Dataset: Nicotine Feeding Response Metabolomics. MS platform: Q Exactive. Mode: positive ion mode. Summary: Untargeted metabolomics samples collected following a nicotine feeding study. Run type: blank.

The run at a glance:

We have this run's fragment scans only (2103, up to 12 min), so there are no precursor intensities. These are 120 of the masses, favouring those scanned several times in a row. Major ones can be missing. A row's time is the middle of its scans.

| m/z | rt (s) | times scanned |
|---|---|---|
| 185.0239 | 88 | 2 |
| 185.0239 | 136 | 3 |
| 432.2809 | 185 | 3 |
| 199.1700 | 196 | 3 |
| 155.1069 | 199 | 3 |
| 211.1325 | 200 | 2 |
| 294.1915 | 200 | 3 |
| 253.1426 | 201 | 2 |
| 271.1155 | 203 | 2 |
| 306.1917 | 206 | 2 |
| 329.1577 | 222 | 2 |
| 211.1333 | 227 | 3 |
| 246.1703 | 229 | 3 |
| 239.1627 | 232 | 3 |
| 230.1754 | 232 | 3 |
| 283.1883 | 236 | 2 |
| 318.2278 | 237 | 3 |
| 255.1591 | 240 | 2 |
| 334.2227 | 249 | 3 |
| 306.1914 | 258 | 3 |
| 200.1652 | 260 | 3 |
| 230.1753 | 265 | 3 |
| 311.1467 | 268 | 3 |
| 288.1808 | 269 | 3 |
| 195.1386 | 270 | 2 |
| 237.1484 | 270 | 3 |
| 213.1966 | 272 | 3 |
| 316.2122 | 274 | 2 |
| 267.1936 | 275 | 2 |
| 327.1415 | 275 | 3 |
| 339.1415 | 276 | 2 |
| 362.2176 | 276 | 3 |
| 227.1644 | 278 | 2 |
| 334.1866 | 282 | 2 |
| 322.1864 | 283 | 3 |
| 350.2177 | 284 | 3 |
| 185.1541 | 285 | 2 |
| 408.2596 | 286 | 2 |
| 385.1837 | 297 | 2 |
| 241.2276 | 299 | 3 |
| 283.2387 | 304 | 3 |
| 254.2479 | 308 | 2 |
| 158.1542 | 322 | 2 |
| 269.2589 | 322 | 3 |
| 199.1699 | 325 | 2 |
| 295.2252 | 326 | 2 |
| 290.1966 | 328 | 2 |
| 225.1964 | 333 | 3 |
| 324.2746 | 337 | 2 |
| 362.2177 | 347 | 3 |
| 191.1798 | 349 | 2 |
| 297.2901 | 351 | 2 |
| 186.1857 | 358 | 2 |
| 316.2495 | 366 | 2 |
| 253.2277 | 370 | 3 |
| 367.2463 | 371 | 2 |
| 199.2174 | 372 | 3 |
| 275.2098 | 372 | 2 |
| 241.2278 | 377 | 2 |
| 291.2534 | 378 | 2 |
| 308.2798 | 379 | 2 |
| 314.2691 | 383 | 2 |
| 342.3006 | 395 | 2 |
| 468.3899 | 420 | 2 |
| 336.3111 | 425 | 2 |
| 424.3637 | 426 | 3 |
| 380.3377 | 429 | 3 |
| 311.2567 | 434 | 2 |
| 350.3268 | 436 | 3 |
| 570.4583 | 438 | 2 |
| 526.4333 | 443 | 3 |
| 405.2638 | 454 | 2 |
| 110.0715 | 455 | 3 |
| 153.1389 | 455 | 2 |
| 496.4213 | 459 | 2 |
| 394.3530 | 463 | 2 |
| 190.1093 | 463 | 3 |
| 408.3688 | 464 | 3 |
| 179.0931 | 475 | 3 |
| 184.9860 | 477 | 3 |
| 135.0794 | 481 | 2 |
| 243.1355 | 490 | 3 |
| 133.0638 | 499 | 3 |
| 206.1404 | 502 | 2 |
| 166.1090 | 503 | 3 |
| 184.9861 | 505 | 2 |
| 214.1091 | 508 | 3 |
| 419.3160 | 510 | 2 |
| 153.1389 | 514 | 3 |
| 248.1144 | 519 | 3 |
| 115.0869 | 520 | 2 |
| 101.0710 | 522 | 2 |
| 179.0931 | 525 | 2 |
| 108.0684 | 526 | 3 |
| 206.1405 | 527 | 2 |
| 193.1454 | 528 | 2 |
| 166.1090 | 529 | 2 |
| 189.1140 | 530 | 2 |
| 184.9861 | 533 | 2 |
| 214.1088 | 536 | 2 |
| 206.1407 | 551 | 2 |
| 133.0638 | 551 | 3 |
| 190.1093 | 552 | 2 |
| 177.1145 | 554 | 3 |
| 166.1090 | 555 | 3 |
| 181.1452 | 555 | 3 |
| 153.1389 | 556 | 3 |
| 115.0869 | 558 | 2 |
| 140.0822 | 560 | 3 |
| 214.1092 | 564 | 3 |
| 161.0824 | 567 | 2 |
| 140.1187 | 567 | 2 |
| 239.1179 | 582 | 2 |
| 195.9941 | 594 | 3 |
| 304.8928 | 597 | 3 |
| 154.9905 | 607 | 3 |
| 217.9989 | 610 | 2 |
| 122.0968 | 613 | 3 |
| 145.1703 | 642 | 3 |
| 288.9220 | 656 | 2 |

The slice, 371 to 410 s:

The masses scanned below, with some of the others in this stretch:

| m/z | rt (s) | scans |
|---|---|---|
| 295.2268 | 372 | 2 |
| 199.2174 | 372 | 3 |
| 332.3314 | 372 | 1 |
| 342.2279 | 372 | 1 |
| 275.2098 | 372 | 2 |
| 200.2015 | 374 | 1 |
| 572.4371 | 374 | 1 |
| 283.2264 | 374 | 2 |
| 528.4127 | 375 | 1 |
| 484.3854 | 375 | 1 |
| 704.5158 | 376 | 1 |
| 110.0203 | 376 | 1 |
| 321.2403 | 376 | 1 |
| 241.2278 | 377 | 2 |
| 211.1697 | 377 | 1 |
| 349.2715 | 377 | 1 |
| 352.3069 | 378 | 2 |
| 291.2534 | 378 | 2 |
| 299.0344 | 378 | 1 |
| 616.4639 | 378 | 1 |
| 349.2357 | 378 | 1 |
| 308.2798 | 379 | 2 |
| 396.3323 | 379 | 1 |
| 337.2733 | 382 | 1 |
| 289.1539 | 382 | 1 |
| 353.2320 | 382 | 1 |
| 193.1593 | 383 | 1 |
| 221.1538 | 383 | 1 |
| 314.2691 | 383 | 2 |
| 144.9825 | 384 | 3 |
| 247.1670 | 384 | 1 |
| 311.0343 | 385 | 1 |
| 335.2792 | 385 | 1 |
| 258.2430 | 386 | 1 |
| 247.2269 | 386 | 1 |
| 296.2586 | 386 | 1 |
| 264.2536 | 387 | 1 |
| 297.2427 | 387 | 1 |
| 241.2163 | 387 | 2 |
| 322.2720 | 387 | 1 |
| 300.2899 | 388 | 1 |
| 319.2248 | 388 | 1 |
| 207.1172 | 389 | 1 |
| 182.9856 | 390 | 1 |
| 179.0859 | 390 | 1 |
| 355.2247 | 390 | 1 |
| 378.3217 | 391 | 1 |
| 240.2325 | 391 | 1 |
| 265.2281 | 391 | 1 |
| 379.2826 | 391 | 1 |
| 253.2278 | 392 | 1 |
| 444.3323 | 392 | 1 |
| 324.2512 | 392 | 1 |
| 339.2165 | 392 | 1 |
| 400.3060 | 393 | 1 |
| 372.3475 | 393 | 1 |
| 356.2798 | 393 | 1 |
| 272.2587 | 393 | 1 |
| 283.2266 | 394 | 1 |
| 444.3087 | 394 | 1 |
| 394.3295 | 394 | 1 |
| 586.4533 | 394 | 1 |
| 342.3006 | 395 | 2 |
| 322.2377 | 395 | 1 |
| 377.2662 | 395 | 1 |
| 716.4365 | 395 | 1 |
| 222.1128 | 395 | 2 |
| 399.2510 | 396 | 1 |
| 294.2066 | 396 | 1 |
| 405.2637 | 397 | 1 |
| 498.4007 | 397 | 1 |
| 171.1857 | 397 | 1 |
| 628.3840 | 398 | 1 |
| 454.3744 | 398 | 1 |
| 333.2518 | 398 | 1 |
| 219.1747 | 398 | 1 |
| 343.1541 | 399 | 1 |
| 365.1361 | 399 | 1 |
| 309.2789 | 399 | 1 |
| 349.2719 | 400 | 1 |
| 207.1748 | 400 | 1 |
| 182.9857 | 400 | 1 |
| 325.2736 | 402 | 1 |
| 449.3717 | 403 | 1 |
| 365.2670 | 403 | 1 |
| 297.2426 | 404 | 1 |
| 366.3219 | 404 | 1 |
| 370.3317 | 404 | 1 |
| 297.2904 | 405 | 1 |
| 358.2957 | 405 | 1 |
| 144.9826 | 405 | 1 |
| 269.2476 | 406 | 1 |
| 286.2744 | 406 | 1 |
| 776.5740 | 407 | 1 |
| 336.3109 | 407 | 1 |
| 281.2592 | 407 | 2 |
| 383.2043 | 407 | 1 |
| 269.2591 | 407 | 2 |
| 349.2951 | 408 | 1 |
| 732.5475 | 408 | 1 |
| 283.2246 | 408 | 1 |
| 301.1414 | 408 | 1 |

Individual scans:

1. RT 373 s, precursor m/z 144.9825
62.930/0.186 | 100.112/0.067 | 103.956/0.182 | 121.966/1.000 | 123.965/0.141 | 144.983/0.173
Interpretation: Likely inorganic or metal-containing ion. Confidence 0.80.

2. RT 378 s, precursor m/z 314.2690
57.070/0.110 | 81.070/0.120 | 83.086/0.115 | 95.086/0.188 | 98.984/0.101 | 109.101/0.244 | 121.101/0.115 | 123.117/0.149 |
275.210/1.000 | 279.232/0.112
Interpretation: Losses from the precursor: H2O + NH3 to 279.232. Assigned ions: 123.117 C9H15+, 121.101 C9H13+, 109.101 C8H13+, 95.086 C7H11+, 83.086 C6H11+, 81.070 C6H9+. C18H36NO3+; most likely C18H32O3 as [M+NH4]+. No structure assigned. Confidence 0.76.

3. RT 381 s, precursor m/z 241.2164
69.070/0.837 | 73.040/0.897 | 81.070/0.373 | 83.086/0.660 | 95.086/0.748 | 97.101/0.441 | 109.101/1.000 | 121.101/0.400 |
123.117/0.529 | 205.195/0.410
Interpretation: Assigned product ions: 109.101 C8H13+, 95.086 C7H11+, 83.086 C6H11+, 69.070 C5H9+. Composition C15H29O2+; not identified further. Confidence 0.99.

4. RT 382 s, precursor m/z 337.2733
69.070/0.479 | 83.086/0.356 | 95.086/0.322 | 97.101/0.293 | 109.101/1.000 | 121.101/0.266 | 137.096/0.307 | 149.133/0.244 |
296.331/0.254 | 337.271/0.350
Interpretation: Assigned ions: 109.101 C8H13+, 95.086 C7H11+, 83.086 C6H11+, 69.070 C5H9+. Composition C21H37O3+; not identified further. Confidence 0.99.

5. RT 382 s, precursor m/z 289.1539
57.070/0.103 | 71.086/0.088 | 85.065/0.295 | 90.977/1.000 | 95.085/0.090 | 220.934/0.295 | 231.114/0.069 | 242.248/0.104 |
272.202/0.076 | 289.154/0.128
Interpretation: Small ions: 95.085 C7H11+, 85.065 C5H9O+, 71.086 C5H11+, 57.070 C4H9+.

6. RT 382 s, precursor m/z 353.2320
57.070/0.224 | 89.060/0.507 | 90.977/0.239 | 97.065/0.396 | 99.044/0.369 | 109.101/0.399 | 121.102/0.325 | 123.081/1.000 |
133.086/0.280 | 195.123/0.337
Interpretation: Small ions: 123.081 C8H11O+, 109.101 C8H13+, 99.044 C5H7O2+, 97.065 C6H9O+, 89.060 C4H9O2+. Formula candidates: C20H33O5+ 0.47.

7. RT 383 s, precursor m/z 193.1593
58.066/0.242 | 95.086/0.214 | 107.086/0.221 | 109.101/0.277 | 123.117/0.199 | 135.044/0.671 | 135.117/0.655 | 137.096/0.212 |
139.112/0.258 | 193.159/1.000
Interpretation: Losses from the precursor: C4H8 to 137.096. Fragments: 139.112 C9H15O+, 135.117 C10H15+, 109.101 C8H13+. Composition C13H21O+; not identified further. Confidence 1.00.
Structure candidates for C13H20O [M+H]+, most likely first:
  Ionone, CC(=O)C=CC1C(C)=CCCC1(C)C: 0.15
  other: 0.85

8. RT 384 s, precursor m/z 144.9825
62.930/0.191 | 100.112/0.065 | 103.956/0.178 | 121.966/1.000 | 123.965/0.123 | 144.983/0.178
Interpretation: Likely inorganic or metal-containing ion. Confidence 0.80.

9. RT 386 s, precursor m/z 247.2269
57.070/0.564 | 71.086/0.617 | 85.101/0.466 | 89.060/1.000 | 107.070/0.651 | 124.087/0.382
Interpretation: Fragment formulas: 107.070 C4H11O3+, 85.101 C6H13+, 71.086 C5H11+, 57.070 C4H9+. Tentatively 2-(2-decoxyethoxy)ethanol, CCCCCCCCCCOCCOCCO or a related isomer (C14H30O3, [M+H]+). Confidence 0.55. Likely class: Organooxygen compounds.

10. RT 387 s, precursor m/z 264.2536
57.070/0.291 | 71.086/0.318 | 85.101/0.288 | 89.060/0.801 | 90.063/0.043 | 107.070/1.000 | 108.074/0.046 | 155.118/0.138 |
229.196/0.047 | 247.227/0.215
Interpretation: Elutes with scan 9, and together they fit one molecule, C14H30O3, as [M+H]+ there and [M+NH4]+ here. The ion is then C14H34NO3+.
Structure candidates for C14H30O3 [M+NH4]+, most likely first:
  2-(2-decoxyethoxy)ethanol, CCCCCCCCCCOCCOCCO: 0.24
  2-[2-(8-methylnonoxy)ethoxy]ethanol, CC(C)CCCCCCCOCCOCCO: 0.08
  2-[2-(7-methylnonoxy)ethoxy]ethanol, CCC(C)CCCCCCOCCOCCO: 0.04
  other: 0.64

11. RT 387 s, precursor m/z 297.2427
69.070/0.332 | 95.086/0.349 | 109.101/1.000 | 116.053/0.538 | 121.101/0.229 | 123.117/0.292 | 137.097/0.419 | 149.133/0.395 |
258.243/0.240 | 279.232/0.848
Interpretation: Comes out with scan 2, and the two masses fit one molecule, C18H32O3, as [M+NH4]+ there and [M+H]+ here. The ion is then C18H33O3+.

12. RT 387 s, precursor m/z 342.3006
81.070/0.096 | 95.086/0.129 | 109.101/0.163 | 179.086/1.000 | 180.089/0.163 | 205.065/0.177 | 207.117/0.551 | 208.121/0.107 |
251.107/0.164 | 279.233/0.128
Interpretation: Tentative composition C20H40NO3+.

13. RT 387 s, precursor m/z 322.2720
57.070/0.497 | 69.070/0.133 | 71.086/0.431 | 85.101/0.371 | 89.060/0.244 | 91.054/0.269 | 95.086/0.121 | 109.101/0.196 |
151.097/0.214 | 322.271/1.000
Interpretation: Composition C18H37NNaO2+; not identified further. Another ion of the same compound would help confirm this. Confidence 0.98.

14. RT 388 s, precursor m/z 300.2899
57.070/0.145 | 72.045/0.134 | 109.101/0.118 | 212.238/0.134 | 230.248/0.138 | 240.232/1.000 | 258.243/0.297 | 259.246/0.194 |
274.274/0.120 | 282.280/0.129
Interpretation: Fragments: 258.243 C15H32NO2+, 240.232 C15H30NO+. Composition C18H38NO2+; not identified further. Confidence 1.00.

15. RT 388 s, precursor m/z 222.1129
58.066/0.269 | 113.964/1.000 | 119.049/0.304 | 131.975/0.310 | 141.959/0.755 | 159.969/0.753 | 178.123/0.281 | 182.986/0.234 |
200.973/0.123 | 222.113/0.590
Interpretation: Losses from the precursor: CO2 to 178.123. Assigned ions: 178.123 C11H16NO+, 119.049 C8H7O+, 58.066 C3H8N+. Tentative composition C12H16NO3+. Much of the strong signal is not assigned to this ion.

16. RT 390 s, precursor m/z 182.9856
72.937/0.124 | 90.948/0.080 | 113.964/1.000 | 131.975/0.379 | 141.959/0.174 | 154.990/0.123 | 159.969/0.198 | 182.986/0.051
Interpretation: Likely inorganic or metal-containing ion. Confidence 0.80.

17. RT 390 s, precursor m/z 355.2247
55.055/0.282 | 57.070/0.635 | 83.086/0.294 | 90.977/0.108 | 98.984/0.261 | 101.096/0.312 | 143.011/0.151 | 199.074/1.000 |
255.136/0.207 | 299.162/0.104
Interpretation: Losses from the precursor: C4H8 to 299.162. Assigned product ions: 199.074 C6H16O5P+, 101.096 C6H13O+, 98.984 H4O4P+, 83.086 C6H11+, 57.070 C4H9+, 55.055 C4H7+. C16H36O6P+; most likely C16H35O6P as [M+H]+. No structure assigned. Confidence 0.89.
Structure candidates for C16H35O6P [M+H]+, most likely first:
  CCCCOCCOP(=O)(OCCCC)OCCOCCCC (in silico): 0.21
  other: 0.79

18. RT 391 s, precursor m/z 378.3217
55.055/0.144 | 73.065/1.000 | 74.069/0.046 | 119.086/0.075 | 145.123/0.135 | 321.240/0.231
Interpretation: Peaks explained: 145.123 C8H17O2+, 73.065 C4H9O+, 55.055 C4H7+. Composition C20H44NO5+; not identified further. Confidence 0.98.
Structure candidates, most likely first:
  1,6,11,16,21-pentaoxacyclopentacosane, C1CCOCCCCOCCCCOCCCCOCCCCOC1 as [M+NH4]+: 0.49
  4-[4-[4-[4-(4-aminobutoxy)butoxy]butoxy]butoxy]butan-1-ol, NCCCCOCCCCOCCCCOCCCCOCCCCO as [M+H]+: 0.06
  other: 0.45

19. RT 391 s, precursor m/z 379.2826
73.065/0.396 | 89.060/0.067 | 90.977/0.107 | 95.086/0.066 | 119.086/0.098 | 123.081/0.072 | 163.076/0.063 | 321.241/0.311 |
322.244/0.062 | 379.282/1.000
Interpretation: Fragment formulas: 321.241 C18H34NaO3+, 123.081 C8H11O+, 119.086 C9H11+, 95.086 C7H11+, 73.065 C4H9O+. Tentative composition C21H40NaO4+. Confidence 0.69.

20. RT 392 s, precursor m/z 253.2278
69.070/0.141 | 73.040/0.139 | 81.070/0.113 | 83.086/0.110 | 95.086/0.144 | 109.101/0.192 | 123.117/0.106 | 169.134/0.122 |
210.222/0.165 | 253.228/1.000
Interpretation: Losses from the precursor: HNCO to 210.222. Tentative composition C15H29N2O+. A better scan would help confirm this. Confidence 0.87.

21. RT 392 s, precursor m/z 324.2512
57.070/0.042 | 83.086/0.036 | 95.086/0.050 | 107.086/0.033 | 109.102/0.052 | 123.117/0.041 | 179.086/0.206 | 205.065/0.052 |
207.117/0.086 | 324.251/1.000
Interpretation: Small ions: 123.117 C9H15+, 109.102 C8H13+, 95.086 C7H11+, 83.086 C6H11+, 57.070 C4H9+.

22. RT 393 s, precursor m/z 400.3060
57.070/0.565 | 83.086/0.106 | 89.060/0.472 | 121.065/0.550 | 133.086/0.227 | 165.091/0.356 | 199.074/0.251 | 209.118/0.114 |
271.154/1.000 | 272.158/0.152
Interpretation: Assigned product ions: 271.154 C14H23O5+, 165.091 C10H13O2+, 121.065 C8H9O+, 57.070 C4H9+. [M+NH4]+ of C22H38O5, probably Triton X-45(n=4), CC(C)(C)CC(C)(C)c1ccc(OCCOCCOCCOCCO)cc1. Confidence 0.77. Likely class: Benzene and substituted derivatives.
Structure candidates for C22H38O5 [M+NH4]+, most likely first:
  Triton X-45(n=4), CC(C)(C)CC(C)(C)c1ccc(OCCOCCOCCOCCO)cc1: 0.77
  other: 0.23

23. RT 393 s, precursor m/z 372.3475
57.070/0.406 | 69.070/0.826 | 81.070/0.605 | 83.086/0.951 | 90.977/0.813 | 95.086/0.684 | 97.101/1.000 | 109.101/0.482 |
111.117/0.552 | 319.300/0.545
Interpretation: Fragments: 111.117 C8H15+, 97.101 C7H13+, 95.086 C7H11+, 83.086 C6H11+, 81.070 C6H9+, 69.070 C5H9+. Composition C22H46NO3+; not identified further. Confidence 0.99.

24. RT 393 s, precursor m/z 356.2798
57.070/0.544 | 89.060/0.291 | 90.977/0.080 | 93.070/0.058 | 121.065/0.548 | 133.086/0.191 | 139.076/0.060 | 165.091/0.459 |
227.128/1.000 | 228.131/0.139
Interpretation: [M+NH4]+ of C20H34O4, probably CC(C)(C)CC(C)(C)c1ccc(OCCOCCOCCO)cc1. Confidence 0.71. Likely class: Benzene and substituted derivatives.
Structure candidates for C20H34O4 [M+NH4]+, most likely first:
  CC(C)(C)CC(C)(C)c1ccc(OCCOCCOCCO)cc1: 0.71
  other: 0.29

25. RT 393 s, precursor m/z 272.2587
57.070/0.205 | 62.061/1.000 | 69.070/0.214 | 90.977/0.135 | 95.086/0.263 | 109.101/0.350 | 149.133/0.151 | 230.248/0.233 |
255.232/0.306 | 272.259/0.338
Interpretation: Assigned product ions: 109.101 C8H13+, 62.061 C2H8NO+. NAE 14:0, C16H33NO2, [M+H]+; N-acylethanolamine by its class-specific fragments.

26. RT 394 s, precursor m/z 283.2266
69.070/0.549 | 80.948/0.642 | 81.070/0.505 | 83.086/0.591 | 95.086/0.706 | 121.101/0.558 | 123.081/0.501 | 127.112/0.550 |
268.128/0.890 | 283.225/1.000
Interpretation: Small ions: 127.112 C8H15O+, 121.101 C9H13+, 95.086 C7H11+, 83.086 C6H11+, 69.070 C5H9+.

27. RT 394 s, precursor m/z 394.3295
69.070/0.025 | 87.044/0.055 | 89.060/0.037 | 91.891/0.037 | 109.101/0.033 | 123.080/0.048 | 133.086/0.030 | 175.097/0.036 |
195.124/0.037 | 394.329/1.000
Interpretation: Composition C22H45NNaO3+; not identified further. Another ion of the same compound would help confirm this. Confidence 0.97.

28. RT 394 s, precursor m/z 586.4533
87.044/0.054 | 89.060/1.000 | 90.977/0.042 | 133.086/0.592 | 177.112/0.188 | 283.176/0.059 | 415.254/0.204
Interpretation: C29H64NO10+; most likely C29H60O10 as [M+NH4]+. No structure assigned. Confidence 0.94. Likely class: Organooxygen compounds.
Structure candidates for C29H60O10 [M+NH4]+, most likely first:
  CCCCCCCCCCCOCCOCCOCCOCCOCCOCCOCCOCCOCCO: 0.17
  CCCCCCCCCC(C)OCCOCCOCCOCCOCCOCCOCCOCCOCCO (in silico): 0.05
  other: 0.78

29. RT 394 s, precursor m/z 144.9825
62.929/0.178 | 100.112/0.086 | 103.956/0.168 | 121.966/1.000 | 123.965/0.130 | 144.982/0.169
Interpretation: Likely inorganic or metal-containing ion. Confidence 0.80.

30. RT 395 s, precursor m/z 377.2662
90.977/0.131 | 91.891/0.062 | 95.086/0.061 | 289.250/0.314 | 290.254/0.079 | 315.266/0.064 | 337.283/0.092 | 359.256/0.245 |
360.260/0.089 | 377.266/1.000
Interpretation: Assigned ions: 359.256 C21H36NaO3+, 315.266 C20H36NaO+, 289.250 C18H34NaO+, 95.086 C7H11+. C21H38NaO4+; most likely C21H38O4 as [M+Na]+. No structure assigned. Confidence 0.94.

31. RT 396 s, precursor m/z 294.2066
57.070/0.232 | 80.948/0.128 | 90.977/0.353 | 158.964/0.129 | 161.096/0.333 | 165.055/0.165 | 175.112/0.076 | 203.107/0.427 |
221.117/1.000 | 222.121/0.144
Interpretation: Composition C17H28NO3+; not identified further. Confidence 1.00.

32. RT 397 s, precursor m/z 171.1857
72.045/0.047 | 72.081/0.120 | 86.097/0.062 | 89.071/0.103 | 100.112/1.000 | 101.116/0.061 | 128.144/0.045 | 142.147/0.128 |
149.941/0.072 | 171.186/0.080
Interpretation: Fragment formulas: 128.144 C8H18N+, 100.112 C6H14N+, 86.097 C5H12N+, 72.081 C4H10N+. C10H23N2+; most likely C10H22N2 as [M+H]+. No structure assigned. Confidence 0.87.
Structure candidates for C10H22N2 [M+H]+, most likely first:
  N,N,N',N'-tetraethylethene-1,2-diamine, CCN(C=CN(CC)CC)CC: 0.15
  other: 0.85

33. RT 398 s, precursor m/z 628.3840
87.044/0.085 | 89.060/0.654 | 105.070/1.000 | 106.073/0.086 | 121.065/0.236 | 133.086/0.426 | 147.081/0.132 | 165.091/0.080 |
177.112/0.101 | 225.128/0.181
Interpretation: Small ions: 133.086 C6H13O3+, 121.065 C8H9O+, 105.070 C8H9+, 89.060 C4H9O2+, 87.044 C4H7O2+.

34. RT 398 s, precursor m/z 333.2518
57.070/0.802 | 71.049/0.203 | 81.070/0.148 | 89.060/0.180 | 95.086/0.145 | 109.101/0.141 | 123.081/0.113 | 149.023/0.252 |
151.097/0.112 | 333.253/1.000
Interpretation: Small ions: 95.086 C7H11+, 89.060 C4H9O2+, 81.070 C6H9+, 71.049 C4H7O+, 57.070 C4H9+.

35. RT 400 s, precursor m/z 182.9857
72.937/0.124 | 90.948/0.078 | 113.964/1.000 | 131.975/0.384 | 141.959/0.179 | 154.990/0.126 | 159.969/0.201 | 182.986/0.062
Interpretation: Likely inorganic or metal-containing ion. Confidence 0.80.

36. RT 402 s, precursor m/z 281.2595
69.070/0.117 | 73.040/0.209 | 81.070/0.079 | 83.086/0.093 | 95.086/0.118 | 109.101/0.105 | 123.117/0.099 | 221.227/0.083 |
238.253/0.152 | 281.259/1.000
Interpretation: Losses from the precursor: HNCO to 238.253. Tentative composition C17H33N2O+. Another ion of the same compound would help confirm this. Confidence 0.64.

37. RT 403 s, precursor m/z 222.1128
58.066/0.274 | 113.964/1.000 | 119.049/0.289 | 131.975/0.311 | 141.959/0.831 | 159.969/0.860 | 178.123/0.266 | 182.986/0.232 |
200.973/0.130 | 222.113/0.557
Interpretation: Losses from the precursor: CO2 to 178.123. Peaks explained: 119.049 C8H7O+, 58.066 C3H8N+. Tentative composition C12H16NO3+. Much of the strong signal is not assigned to this ion.

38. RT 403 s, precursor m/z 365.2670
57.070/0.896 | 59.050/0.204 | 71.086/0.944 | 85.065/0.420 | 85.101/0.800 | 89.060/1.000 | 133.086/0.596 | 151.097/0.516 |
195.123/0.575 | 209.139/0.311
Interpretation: Small ions: 133.086 C6H13O3+, 89.060 C4H9O2+, 85.101 C6H13+, 71.086 C5H11+, 57.070 C4H9+. Formula candidates: C20H38NaO4+ 0.22.

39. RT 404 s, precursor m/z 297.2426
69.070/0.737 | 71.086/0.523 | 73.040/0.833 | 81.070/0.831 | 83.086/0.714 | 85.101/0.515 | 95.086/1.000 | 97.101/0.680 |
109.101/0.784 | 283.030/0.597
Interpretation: Fragments: 109.101 C8H13+, 95.086 C7H11+, 81.070 C6H9+. Composition C18H33O3+; not identified further. Confidence 1.00.

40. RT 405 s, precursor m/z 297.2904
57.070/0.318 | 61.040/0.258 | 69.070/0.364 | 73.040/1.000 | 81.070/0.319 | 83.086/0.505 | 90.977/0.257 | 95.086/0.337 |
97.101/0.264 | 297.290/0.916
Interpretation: Fragments: 95.086 C7H11+, 83.086 C6H11+, 81.070 C6H9+, 73.040 C2H5N2O+, 69.070 C5H9+, 57.070 C4H9+. C18H37N2O+; most likely C18H36N2O as [M+H]+. No structure assigned. Confidence 0.73.
Structure candidates for C18H36N2O [M+H]+, most likely first:
  [(Z)-heptadec-8-enyl]urea, CCCCCCCCC=CCCCCCCCNC(N)=O: 0.38
  other: 0.62

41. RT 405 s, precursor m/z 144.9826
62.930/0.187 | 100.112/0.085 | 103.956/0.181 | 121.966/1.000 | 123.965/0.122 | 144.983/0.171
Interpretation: Likely inorganic or metal-containing ion. Confidence 0.80.

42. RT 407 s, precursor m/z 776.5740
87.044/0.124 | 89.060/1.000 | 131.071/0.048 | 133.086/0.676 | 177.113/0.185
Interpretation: Assigned product ions: 133.086 C6H13O3+, 89.060 C4H9O2+. Tentative composition C38H82NO14+. Confidence 0.50. Likely class: Organooxygen compounds.
Structure candidates for C38H78O14 [M+NH4]+, most likely first:
  CCCCCCCCCCCCOCCOCCOCCOCCOCCOCCOCCOCCOCCOCCOCCOCCOCCO: 0.42
  other: 0.58

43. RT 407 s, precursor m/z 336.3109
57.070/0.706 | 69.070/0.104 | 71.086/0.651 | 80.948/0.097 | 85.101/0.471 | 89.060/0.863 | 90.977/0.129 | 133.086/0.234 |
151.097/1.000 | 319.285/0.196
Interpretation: Losses from the precursor: NH3 to 319.285. Fragments: 151.097 C6H15O4+, 85.101 C6H13+, 71.086 C5H11+, 57.070 C4H9+. Tentatively Triethylene Glycol Monododecyl Ether, CCCCCCCCCCCCOCCOCCOCCO or a related isomer (C18H38O4, [M+NH4]+). Confidence 0.68. Likely class: Organooxygen compounds.

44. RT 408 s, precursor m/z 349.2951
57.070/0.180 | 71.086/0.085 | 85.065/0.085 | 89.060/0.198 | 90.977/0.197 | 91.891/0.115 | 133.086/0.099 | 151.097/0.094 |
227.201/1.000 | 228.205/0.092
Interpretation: Composition C19H41O5+; not identified further. Another ion of the same compound would help confirm this. Much of the strong signal is not assigned to this ion.

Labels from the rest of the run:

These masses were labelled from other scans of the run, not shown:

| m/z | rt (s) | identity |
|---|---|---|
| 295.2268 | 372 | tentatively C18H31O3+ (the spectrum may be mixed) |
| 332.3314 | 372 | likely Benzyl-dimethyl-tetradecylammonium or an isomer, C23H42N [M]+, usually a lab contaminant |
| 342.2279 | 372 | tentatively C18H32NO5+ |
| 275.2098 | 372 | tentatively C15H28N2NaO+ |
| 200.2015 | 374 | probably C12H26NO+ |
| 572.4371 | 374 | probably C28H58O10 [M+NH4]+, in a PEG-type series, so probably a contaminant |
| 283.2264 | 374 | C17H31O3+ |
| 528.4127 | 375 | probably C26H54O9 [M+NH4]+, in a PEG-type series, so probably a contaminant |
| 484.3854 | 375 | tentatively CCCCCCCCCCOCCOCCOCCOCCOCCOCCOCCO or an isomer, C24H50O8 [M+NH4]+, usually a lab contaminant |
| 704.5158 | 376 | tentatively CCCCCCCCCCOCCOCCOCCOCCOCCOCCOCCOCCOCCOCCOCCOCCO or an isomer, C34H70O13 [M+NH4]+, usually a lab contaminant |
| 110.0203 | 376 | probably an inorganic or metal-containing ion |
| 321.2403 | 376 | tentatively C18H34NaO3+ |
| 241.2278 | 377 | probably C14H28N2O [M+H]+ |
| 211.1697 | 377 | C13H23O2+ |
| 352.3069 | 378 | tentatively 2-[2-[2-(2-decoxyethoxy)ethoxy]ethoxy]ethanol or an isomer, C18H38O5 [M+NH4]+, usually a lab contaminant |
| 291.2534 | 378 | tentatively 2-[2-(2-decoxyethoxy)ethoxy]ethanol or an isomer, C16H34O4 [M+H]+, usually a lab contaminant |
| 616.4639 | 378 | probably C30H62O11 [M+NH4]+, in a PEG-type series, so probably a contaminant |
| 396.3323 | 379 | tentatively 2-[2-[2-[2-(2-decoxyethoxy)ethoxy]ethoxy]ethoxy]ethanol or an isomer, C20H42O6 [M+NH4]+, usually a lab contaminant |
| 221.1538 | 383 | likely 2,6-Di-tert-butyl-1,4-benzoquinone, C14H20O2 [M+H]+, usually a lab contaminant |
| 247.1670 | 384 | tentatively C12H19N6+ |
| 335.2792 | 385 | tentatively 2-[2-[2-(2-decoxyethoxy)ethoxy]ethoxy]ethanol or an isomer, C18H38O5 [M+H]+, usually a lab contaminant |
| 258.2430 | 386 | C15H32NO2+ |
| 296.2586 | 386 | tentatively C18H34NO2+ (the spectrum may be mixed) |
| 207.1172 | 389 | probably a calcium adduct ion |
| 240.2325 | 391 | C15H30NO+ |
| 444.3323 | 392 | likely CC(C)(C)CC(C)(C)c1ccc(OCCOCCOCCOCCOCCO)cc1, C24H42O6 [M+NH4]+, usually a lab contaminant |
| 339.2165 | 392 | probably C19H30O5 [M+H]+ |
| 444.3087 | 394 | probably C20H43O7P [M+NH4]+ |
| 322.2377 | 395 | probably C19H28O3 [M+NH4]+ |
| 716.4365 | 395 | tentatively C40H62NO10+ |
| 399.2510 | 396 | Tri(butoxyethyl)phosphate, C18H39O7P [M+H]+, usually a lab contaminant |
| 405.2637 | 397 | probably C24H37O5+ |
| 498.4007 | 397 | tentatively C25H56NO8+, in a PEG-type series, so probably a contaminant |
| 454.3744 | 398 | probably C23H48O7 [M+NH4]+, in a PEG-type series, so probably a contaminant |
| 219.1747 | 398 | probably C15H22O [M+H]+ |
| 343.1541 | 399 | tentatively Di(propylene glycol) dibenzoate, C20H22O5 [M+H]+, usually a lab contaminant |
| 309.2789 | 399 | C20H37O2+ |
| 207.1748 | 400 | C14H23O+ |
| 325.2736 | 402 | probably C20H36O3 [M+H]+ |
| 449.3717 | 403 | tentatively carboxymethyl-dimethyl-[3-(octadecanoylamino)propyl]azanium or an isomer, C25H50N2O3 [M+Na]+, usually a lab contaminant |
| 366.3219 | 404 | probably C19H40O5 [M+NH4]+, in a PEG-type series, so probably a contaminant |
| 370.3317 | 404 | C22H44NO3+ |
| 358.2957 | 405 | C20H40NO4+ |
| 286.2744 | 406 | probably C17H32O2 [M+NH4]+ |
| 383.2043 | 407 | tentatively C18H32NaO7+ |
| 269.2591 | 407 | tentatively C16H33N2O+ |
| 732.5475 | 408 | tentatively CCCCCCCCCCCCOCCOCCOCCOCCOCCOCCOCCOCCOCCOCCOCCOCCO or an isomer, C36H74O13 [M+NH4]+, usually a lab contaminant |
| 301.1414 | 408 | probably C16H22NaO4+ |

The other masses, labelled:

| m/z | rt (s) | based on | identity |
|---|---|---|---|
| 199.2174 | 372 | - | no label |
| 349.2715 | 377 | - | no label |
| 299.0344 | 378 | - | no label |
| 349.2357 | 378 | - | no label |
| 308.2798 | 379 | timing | probably [M+NH4]+ of the molecule that gives 291.2534 (tentatively 2-[2-(2-decoxyethoxy)ethoxy]ethanol or an isomer), usually a lab contaminant |
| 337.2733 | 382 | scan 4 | C21H37O3+ |
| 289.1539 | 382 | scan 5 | no label |
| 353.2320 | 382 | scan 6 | no label |
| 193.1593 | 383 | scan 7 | C13H21O+ |
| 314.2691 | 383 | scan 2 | probably C18H32O3 [M+NH4]+ |
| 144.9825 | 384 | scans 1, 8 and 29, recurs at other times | probably an inorganic or metal-containing ion (perhaps background, or a peak's tail) |
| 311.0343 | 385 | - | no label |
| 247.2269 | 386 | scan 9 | tentatively 2-(2-decoxyethoxy)ethanol or an isomer, C14H30O3 [M+H]+, usually a lab contaminant |
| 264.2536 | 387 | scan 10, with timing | probably [M+NH4]+ of the molecule that gives 247.2269 (tentatively 2-(2-decoxyethoxy)ethanol or an isomer), usually a lab contaminant |
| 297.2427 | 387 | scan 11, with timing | probably [M+H]+ of the molecule that gives 314.2691 (C18H32O3) |
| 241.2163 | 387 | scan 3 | C15H29O2+ |
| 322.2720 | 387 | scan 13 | probably C18H37NNaO2+ |
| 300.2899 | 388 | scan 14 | C18H38NO2+ |
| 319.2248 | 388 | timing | probably [M+Na]+ of the molecule that gives 314.2691 (C18H32O3) |
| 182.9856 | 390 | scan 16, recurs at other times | probably an inorganic or metal-containing ion (perhaps background, or a peak's tail) |
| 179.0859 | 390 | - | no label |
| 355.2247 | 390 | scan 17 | probably C16H35O6P [M+H]+ |
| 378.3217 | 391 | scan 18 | C20H44NO5+ |
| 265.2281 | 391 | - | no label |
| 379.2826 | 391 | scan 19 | tentatively C21H40NaO4+ |
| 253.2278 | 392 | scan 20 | tentatively C15H29N2O+ |
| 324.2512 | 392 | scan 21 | no label |
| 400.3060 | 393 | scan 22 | likely Triton X-45(n=4), C22H38O5 [M+NH4]+, usually a lab contaminant |
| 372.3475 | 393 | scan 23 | C22H46NO3+ |
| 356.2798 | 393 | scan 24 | likely CC(C)(C)CC(C)(C)c1ccc(OCCOCCOCCO)cc1, C20H34O4 [M+NH4]+, usually a lab contaminant |
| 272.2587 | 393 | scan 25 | NAE 14:0, C16H33NO2 [M+H]+ |
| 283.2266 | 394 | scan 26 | no label |
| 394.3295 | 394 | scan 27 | probably C22H45NNaO3+ |
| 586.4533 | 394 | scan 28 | probably C29H60O10 [M+NH4]+ |
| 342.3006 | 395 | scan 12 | tentatively C20H40NO3+ |
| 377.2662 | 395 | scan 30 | probably C21H38O4 [M+Na]+ |
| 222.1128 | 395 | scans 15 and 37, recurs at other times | tentatively C12H16NO3+ (the spectrum may be mixed) (perhaps background, or a peak's tail) |
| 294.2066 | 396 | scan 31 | C17H28NO3+ |
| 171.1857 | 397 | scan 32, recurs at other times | probably C10H22N2 [M+H]+ (perhaps background, or a peak's tail) |
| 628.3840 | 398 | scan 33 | no label |
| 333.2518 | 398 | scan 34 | no label |
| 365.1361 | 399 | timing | probably [M+Na]+ of the molecule that gives 343.1541 (tentatively Di(propylene glycol) dibenzoate), usually a lab contaminant |
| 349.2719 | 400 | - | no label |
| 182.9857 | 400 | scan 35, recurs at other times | probably an inorganic or metal-containing ion (perhaps background, or a peak's tail) |
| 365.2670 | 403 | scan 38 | no label |
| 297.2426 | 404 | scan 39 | C18H33O3+ |
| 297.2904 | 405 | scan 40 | probably C18H36N2O [M+H]+ |
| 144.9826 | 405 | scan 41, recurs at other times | probably an inorganic or metal-containing ion (perhaps background, or a peak's tail) |
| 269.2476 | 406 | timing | probably [M+H]+ of the molecule that gives 286.2744 (C17H32O2) |
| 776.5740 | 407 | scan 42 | tentatively C38H82NO14+, in a PEG-type series, so probably a contaminant |
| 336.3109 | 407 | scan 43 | tentatively Triethylene Glycol Monododecyl Ether or an isomer, C18H38O4 [M+NH4]+, usually a lab contaminant |
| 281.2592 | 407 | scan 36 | tentatively C17H33N2O+ |
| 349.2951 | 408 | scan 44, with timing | probably [M+H]+ of the molecule that gives 366.3219 (C19H40O5), in a PEG-type series, so probably a contaminant |
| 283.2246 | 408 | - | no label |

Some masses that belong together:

- At 378 s, 2 masses probably come from one molecule, tentatively 2-[2-(2-decoxyethoxy)ethoxy]ethanol or an isomer (C16H34O4), usually a lab contaminant: 291.2534 [M+H]+ and 308.2798 [M+NH4]+.
- At 383 s, 3 masses probably come from one molecule, C18H32O3: 314.2691 [M+NH4]+, 297.2427 [M+H]+ and 319.2248 [M+Na]+.
- At 386 s, 2 masses probably come from one molecule, tentatively 2-(2-decoxyethoxy)ethanol or an isomer (C14H30O3), usually a lab contaminant: 247.2269 [M+H]+ and 264.2536 [M+NH4]+.
- At 399 s, 2 masses probably come from one molecule, tentatively Di(propylene glycol) dibenzoate (C20H22O5), usually a lab contaminant: 343.1541 [M+H]+ and 365.1361 [M+Na]+.
- At 404 s, 2 masses probably come from one molecule, C19H40O5, in a PEG-type series, so probably a contaminant: 366.3219 [M+NH4]+ and 349.2951 [M+H]+.
- At 406 s, 2 masses probably come from one molecule, C17H32O2: 286.2744 [M+NH4]+ and 269.2476 [M+H]+.